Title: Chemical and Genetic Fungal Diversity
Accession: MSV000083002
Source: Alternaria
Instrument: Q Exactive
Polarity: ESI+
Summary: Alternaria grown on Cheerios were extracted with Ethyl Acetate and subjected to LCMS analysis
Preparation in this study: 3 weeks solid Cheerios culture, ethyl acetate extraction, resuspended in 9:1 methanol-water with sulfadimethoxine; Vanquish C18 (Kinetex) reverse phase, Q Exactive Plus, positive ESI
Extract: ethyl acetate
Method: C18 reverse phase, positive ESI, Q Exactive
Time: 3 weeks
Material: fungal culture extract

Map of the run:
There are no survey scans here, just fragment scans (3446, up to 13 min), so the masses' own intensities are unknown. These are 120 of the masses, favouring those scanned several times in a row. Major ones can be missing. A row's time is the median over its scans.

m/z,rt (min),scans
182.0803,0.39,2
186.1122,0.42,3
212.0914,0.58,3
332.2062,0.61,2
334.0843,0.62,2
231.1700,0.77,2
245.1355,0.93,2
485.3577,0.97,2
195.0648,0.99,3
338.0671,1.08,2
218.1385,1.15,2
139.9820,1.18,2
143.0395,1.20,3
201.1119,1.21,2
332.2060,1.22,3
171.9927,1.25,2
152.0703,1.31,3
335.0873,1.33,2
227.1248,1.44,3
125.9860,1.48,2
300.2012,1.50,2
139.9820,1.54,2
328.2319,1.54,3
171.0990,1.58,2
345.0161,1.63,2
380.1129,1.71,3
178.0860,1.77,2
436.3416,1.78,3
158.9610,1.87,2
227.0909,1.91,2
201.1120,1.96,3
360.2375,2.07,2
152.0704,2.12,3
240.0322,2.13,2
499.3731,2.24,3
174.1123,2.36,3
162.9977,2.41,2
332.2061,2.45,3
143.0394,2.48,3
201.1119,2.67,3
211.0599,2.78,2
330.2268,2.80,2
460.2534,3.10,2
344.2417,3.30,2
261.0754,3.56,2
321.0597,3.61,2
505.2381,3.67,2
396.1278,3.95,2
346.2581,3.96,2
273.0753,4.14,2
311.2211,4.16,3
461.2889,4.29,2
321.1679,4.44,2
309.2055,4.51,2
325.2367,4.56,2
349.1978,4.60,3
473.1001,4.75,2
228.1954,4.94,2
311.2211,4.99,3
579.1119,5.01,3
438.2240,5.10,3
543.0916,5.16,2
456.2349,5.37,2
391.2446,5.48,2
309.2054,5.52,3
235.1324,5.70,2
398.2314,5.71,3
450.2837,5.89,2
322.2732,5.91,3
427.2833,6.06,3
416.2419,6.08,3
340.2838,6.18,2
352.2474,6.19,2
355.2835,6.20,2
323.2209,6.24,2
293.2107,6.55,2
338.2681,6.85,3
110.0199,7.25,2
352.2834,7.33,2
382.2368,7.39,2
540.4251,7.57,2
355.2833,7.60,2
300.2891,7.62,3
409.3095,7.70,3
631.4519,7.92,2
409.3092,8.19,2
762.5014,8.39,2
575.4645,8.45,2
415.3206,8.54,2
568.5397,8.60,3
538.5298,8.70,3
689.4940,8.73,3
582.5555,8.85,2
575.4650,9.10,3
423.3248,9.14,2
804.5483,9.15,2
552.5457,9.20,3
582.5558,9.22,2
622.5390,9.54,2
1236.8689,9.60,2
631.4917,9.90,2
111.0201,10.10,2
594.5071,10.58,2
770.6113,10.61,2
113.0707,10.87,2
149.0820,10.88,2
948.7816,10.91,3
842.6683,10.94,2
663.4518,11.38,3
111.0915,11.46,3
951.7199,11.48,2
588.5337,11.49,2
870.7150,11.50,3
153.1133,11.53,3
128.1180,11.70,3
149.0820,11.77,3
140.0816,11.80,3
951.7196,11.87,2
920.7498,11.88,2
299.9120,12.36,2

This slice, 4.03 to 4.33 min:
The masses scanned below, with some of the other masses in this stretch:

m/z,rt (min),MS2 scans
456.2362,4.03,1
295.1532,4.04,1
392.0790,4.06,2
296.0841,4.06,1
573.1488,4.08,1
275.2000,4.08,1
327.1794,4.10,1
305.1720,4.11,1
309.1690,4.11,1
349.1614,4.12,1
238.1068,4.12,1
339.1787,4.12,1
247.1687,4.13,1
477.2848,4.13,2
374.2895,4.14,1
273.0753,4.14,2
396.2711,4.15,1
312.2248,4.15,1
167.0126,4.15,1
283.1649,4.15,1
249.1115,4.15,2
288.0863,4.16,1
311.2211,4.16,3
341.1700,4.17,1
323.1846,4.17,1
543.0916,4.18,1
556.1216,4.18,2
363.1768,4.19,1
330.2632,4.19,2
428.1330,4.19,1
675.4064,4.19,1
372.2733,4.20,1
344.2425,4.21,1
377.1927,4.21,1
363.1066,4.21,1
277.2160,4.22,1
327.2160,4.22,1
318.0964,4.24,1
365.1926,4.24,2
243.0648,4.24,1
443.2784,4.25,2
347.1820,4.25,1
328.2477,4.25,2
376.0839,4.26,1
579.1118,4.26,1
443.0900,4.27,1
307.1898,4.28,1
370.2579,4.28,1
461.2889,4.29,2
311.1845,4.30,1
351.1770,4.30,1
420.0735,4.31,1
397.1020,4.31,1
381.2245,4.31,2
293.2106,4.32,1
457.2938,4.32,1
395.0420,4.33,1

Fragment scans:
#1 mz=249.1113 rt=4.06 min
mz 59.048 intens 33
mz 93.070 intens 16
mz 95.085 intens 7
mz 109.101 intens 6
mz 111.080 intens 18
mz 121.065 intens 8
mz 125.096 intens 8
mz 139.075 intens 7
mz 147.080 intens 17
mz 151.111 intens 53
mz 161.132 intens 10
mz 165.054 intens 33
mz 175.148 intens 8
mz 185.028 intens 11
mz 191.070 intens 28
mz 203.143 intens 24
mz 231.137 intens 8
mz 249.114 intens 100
By mass alone: 161.132 C12H17+, 151.111 C10H15O+, 125.096 C8H13O+, 121.065 C8H9O+, 111.080 C7H11O+, 109.101 C8H13+, 95.085 C7H11+, 93.070 C7H9+. Formula: undetermined. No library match.

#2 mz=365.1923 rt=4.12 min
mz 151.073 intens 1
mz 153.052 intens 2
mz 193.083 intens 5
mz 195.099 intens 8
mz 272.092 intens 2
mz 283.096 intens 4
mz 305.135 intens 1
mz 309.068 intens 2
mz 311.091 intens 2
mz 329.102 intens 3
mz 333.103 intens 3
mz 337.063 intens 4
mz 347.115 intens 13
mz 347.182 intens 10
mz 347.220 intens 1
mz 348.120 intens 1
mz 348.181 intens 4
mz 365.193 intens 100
Tentative composition C18H30NaO6+.

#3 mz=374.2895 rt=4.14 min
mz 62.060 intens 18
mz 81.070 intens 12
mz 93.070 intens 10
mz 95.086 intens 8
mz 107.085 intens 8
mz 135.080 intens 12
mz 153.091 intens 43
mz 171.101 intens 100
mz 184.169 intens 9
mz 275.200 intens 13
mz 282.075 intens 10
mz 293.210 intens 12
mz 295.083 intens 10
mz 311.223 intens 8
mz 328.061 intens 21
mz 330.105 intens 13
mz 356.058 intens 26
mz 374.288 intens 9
Tentative composition C20H40NO5+. Confidence 0.63.
Assigned peaks:
  81.070 C6H9+
  93.070 C7H9+
  95.086 C7H11+
  107.085 C8H11+
  135.080 C9H11O+
  153.091 C9H13O2+
  171.101 C9H15O3+
  184.169 C11H22NO+
  275.200 C18H27O2+
  293.210 C18H29O3+
  374.288 precursor

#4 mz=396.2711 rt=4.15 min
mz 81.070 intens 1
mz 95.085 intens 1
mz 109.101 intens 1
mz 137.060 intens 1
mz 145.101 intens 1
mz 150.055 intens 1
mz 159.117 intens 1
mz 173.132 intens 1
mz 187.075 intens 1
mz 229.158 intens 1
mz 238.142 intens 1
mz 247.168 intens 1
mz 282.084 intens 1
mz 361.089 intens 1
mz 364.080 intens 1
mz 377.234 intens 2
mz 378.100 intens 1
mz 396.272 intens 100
C20H39NNaO5+; most likely C20H39NO5 as [M+Na]+. No structure assigned. Another ion of the same compound would help confirm this. Confidence 0.88.
Assigned peaks:
  81.070 C6H9+
  95.085 C7H11+
  109.101 C8H13+
  137.060 C8H9O2+
  145.101 C11H13+
  150.055 C8H8NO2+
  159.117 C12H15+
  173.132 C13H17+
  238.142 C11H21NNaO3+
  396.272 precursor

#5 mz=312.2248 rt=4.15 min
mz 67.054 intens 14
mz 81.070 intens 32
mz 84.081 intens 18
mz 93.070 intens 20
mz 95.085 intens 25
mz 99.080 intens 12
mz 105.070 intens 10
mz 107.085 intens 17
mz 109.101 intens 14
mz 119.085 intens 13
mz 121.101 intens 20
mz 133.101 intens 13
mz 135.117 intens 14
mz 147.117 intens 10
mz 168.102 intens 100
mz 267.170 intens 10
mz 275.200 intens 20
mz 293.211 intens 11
By mass alone: 109.101 C8H13+, 107.085 C8H11+, 105.070 C8H9+, 99.080 C6H11O+, 95.085 C7H11+, 93.070 C7H9+, 84.081 C5H10N+, 81.070 C6H9+, 67.054 C5H7+. Possible markers: 84.081 (lysine or pipecolate immonium). Formula: undetermined. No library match.

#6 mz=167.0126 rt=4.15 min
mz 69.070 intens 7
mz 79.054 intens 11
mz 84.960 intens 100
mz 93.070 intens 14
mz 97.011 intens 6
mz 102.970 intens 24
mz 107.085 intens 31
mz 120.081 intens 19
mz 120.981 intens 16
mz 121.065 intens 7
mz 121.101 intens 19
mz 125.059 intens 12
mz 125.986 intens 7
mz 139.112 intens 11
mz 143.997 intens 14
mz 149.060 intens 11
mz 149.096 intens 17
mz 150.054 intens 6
Reads as calcium adduct ion (CaC5H7N2O2+). Confidence 0.54.

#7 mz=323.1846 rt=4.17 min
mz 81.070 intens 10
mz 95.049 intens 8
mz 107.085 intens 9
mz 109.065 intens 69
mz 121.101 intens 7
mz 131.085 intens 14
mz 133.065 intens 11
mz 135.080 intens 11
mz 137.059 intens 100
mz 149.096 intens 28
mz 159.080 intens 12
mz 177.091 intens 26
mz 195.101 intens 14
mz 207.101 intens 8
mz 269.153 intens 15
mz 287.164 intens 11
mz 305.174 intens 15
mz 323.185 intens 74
Ion formula C18H27O5+; adduct and structure open. Confidence 0.99.
Assigned peaks:
  81.070 C6H9+
  95.049 C6H7O+
  107.085 C8H11+
  109.065 C7H9O+
  131.085 C10H11+
  133.065 C9H9O+
  135.080 C9H11O+
  137.059 C8H9O2+
  149.096 C10H13O+
  159.080 C11H11O+
  177.091 C11H13O2+
  195.101 C11H15O3+
  207.101 C12H15O3+
  269.153 C18H21O2+ loss of 3 H2O
  287.164 C18H23O3+ loss of 2 H2O
  305.174 C18H25O4+ loss of H2O
  323.185 precursor

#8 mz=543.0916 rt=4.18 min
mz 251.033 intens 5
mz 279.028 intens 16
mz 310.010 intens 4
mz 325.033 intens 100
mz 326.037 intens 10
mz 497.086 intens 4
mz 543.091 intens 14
Tentative formulas, best first: C21H23N2O13S+ 0.29. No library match.

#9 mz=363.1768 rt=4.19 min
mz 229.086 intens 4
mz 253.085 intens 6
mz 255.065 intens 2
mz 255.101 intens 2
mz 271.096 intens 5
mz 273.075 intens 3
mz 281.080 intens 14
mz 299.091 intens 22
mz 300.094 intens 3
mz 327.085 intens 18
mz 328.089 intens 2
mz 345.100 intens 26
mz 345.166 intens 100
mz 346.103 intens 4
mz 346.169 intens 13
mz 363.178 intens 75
C18H28NaO6+; most likely C18H28O6 as [M+Na]+. No structure assigned. Confidence 0.72.
Assigned peaks:
  345.166 C18H26NaO5+ loss of H2O
  363.178 precursor

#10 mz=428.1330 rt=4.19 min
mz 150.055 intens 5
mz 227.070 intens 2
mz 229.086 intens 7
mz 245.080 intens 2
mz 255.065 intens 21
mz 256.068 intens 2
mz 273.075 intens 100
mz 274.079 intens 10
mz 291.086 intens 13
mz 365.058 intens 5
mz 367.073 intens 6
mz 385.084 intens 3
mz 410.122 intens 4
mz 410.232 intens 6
Ion formula C22H22NO8+; adduct and structure open. Confidence 0.98.
Assigned peaks:
  150.055 C8H8NO2+
  229.086 C14H13O3+
  255.065 C15H11O4+
  273.075 C15H13O5+
  291.086 C15H15O6+
  410.122 C22H20NO7+ loss of H2O

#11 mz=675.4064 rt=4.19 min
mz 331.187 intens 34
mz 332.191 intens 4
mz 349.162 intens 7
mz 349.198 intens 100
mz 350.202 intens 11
Tentative composition C36H60NaO10+. Confidence 0.73.
Assigned peaks:
  331.187 C18H28NaO4+
  349.162 C17H26NaO6+
  349.198 C18H30NaO5+

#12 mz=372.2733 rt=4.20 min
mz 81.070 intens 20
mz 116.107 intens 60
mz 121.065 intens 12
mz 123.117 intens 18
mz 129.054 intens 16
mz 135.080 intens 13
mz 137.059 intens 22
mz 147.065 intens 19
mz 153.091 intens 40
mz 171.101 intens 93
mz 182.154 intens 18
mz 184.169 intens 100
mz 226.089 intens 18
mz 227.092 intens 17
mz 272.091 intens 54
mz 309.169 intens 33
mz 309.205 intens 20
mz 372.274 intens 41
Tentative composition C20H38NO5+. Confidence 0.76.
Assigned peaks:
  81.070 C6H9+
  116.107 C6H14NO+
  121.065 C8H9O+
  123.117 C9H15+
  129.054 C6H9O3+
  135.080 C9H11O+
  137.059 C8H9O2+
  147.065 C6H11O4+
  153.091 C9H13O2+
  171.101 C9H15O3+
  182.154 C11H20NO+
  184.169 C11H22NO+
  309.205 C18H29O4+
  372.274 precursor

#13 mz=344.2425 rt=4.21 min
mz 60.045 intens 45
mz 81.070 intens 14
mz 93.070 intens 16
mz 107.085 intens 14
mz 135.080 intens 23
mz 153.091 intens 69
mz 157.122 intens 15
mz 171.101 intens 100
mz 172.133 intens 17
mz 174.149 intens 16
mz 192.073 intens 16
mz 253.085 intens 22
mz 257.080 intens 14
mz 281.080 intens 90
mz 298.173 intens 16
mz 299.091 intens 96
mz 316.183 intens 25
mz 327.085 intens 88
Tentative composition C18H34NO5+.

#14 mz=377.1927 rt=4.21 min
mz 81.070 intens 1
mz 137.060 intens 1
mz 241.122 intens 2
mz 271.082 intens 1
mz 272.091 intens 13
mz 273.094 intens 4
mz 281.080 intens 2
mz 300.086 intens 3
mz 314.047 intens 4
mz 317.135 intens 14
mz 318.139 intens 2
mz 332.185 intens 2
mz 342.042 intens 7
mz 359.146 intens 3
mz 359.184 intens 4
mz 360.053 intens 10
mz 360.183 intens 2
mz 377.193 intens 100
Tentative composition C19H30NaO6+.

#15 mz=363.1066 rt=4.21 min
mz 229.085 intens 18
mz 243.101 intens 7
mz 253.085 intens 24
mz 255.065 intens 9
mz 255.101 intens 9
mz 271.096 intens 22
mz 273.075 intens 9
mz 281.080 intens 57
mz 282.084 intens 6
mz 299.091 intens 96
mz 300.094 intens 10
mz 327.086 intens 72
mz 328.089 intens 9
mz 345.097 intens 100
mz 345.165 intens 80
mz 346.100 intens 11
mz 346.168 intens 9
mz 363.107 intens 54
C18H19O8+; most likely C18H18O8 as [M+H]+. No structure assigned. Confidence 0.97.
Assigned peaks:
  229.085 C14H13O3+
  243.101 C15H15O3+
  253.085 C16H13O3+
  255.065 C15H11O4+
  255.101 C16H15O3+
  271.096 C16H15O4+ loss of C2H4O4
  273.075 C15H13O5+ loss of C3H6O3
  281.080 C17H13O4+
  299.091 C17H15O5+ loss of CH2O2 + H2O
  327.086 C18H15O6+ loss of 2 H2O
  345.097 C18H17O7+ loss of H2O
  363.107 precursor

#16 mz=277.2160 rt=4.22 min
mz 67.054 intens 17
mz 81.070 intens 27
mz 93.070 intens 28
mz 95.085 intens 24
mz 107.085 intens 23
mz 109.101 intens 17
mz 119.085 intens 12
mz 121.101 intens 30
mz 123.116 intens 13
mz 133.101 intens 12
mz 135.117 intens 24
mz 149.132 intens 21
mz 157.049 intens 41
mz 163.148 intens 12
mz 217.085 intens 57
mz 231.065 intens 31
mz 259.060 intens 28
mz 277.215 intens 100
Ion formula C18H29O2+; adduct and structure open. Confidence 1.00.
Assigned peaks:
  67.054 C5H7+
  81.070 C6H9+
  93.070 C7H9+
  95.085 C7H11+
  107.085 C8H11+
  109.101 C8H13+
  119.085 C9H11+
  123.116 C9H15+
  133.101 C10H13+
  135.117 C10H15+
  149.132 C11H17+
  163.148 C12H19+
  277.215 precursor

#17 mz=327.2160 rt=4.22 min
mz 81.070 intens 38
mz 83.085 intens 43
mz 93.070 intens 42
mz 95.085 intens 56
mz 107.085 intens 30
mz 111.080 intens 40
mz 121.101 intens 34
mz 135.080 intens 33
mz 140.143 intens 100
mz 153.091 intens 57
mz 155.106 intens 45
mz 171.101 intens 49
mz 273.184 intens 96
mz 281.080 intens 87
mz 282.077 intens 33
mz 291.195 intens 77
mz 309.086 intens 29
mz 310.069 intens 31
Tentative composition C18H31O5+. Confidence 0.61.
Assigned peaks:
  81.070 C6H9+
  83.085 C6H11+
  93.070 C7H9+
  95.085 C7H11+
  107.085 C8H11+
  111.080 C7H11O+
  135.080 C9H11O+
  153.091 C9H13O2+
  155.106 C9H15O2+
  171.101 C9H15O3+
  273.184 C18H25O2+ loss of 3 H2O
  291.195 C18H27O3+ loss of 2 H2O

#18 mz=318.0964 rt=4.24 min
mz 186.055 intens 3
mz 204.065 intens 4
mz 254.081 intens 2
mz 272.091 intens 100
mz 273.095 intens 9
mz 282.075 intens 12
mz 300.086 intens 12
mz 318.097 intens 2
C16H16NO6+; most likely C16H15NO6 as [M+H]+. No structure assigned. Confidence 0.96.
Assigned peaks:
  204.065 C11H10NO3+
  272.091 C15H14NO4+ loss of CH2O2
  282.075 C16H12NO4+ loss of 2 H2O
  300.086 C16H14NO5+ loss of H2O
  318.097 precursor

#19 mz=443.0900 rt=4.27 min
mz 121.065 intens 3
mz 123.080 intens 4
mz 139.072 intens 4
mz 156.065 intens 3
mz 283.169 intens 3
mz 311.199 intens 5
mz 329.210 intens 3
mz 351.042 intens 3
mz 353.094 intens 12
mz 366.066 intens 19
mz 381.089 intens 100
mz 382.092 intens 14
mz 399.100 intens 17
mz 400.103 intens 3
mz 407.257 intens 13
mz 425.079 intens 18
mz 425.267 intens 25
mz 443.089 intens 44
C21H19N2O7S+; most likely C21H18N2O7S as [M+H]+. No structure assigned. Confidence 0.82.
Assigned peaks:
  353.094 C19H17N2O3S+ loss of C2H2O4
  366.066 C19H14N2O4S+•
  381.089 C20H17N2O4S+ loss of CH2O3
  399.100 C20H19N2O5S+ loss of CO2
  425.079 C21H17N2O6S+ loss of H2O
  443.089 precursor

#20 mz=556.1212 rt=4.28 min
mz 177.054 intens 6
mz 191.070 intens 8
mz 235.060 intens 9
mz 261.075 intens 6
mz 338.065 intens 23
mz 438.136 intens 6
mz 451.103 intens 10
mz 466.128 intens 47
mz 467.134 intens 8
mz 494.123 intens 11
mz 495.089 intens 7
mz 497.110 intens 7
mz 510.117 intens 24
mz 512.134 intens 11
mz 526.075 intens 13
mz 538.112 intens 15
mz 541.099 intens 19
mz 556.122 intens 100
C30H22NO10+; most likely C30H21NO10 as [M+H]+. No structure assigned. Confidence 0.97.
Assigned peaks:
  177.054 C10H9O3+
  191.070 C11H11O3+
  235.060 C12H11O5+
  261.075 C14H13O5+
  338.065 C18H12NO6+
  451.103 C27H17NO6+•
  466.128 C28H20NO6+ loss of C2H2O4
  494.123 C29H20NO7+ loss of CH2O3
  497.110 C28H19NO8+•
  510.117 C29H20NO8+ loss of CH2O2
  512.134 C29H22NO8+ loss of CO2
  526.075 C28H16NO10+ loss of C2H6
  538.112 C30H20NO9+ loss of H2O
  541.099 C29H19NO10+•
  556.122 precursor

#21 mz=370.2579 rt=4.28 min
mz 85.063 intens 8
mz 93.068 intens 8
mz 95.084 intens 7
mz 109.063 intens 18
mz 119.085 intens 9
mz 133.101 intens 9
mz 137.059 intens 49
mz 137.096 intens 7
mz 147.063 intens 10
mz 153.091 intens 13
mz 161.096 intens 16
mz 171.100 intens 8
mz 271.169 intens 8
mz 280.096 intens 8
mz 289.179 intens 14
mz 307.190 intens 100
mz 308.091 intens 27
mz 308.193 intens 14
C20H36NO5+; most likely C20H32O5 as [M+NH4]+. No structure assigned. Confidence 0.83.
Assigned peaks:
  119.085 C9H11+
  133.101 C10H13+
  137.059 C8H9O2+
  137.096 C9H13O+
  153.091 C9H13O2+
  161.096 C11H13O+
  271.169 C18H23O2+
  289.179 C18H25O3+
  307.190 C18H27O4+

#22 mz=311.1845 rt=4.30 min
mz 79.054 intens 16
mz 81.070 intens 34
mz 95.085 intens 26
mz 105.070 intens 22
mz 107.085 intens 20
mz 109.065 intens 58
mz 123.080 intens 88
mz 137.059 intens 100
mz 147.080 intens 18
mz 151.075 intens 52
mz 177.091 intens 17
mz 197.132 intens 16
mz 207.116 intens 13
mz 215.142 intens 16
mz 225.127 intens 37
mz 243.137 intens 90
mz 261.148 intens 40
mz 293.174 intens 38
Ion formula C17H27O5+; adduct and structure open. Confidence 1.00.
Assigned peaks:
  79.054 C6H7+
  81.070 C6H9+
  95.085 C7H11+
  105.070 C8H9+
  107.085 C8H11+
  109.065 C7H9O+
  123.080 C8H11O+
  137.059 C8H9O2+
  147.080 C10H11O+
  151.075 C9H11O2+
  177.091 C11H13O2+
  197.132 C15H17+
  207.116 C16H15+
  215.142 C15H19O+
  225.127 C16H17O+
  243.137 C16H19O2+
  261.148 C16H21O3+
  293.174 C17H25O4+ loss of H2O

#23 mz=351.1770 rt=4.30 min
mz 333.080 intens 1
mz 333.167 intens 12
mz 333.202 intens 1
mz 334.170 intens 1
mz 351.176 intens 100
Tentative composition C17H28NaO6+. Confidence 0.90.
Assigned peaks:
  333.167 C17H26NaO5+ loss of H2O
  351.176 precursor

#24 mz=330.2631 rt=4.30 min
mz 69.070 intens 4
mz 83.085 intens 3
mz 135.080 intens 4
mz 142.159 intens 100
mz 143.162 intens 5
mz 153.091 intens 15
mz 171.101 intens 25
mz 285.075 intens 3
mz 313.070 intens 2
Tentative composition C18H36NO4+. Confidence 0.81.
Assigned peaks:
  135.080 C9H11O+
  142.159 C9H20N+
  153.091 C9H13O2+
  171.101 C9H15O3+

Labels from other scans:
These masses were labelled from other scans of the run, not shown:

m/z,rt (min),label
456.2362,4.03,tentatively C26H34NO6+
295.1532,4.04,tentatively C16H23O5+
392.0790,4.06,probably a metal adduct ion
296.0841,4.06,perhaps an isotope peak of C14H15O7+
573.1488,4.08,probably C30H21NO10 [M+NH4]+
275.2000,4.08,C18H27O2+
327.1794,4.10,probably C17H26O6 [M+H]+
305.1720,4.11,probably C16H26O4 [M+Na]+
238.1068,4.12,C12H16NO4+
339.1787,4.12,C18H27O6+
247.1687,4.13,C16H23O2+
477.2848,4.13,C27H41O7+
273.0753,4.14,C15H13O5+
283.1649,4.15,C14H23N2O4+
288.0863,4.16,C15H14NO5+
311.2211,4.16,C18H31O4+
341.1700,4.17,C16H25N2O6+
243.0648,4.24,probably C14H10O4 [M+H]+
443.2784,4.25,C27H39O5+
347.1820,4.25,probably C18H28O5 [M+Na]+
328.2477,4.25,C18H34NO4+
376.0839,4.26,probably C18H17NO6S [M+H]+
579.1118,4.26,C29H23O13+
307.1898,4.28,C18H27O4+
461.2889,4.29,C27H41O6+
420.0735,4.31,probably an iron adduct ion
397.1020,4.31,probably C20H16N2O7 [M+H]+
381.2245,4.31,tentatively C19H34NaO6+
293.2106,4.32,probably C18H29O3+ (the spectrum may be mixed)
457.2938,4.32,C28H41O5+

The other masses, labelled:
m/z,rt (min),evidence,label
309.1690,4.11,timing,probably [M+H-H2O]+ of the molecule that gives 327.1794 (C17H26O6)
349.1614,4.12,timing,probably [M+Na]+ of the molecule that gives 327.1794 (C17H26O6)
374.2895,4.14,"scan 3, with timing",probably [M+H]+ of the molecule that gives 396.2711 (C20H39NO5)
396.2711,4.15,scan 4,probably C20H39NO5 [M+Na]+
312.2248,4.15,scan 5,unknown
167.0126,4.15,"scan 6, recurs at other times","probably a calcium adduct ion (perhaps background, or a peak's tail)"
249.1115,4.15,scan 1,unknown
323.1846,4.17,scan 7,C18H27O5+
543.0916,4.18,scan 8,unknown
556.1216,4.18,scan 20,probably C30H21NO10 [M+H]+
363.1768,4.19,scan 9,probably C18H28O6 [M+Na]+
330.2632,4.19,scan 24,tentatively C18H36NO4+
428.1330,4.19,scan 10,C22H22NO8+
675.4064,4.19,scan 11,tentatively C36H60NaO10+
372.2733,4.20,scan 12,tentatively C20H38NO5+
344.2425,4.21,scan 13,tentatively C18H34NO5+
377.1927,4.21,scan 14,tentatively C19H30NaO6+
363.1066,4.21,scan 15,probably C18H18O8 [M+H]+
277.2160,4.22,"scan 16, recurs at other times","C18H29O2+ (perhaps background, or a peak's tail)"
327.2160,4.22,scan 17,tentatively C18H31O5+
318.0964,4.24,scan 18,probably C16H15NO6 [M+H]+
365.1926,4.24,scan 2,tentatively C18H30NaO6+
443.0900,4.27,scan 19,probably C21H18N2O7S [M+H]+
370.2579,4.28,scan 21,probably C20H32O5 [M+NH4]+
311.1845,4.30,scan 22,C17H27O5+
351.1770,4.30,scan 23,tentatively C17H28NaO6+
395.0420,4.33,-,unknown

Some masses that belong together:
- At 4.10 min, 3 masses probably come from one molecule, C17H26O6: 327.1794 [M+H]+, 349.1614 [M+Na]+ and 309.1690 [M+H-H2O]+.
- At 4.15 min, 2 masses probably come from one molecule, C20H39NO5: 396.2711 [M+Na]+ and 374.2895 [M+H]+.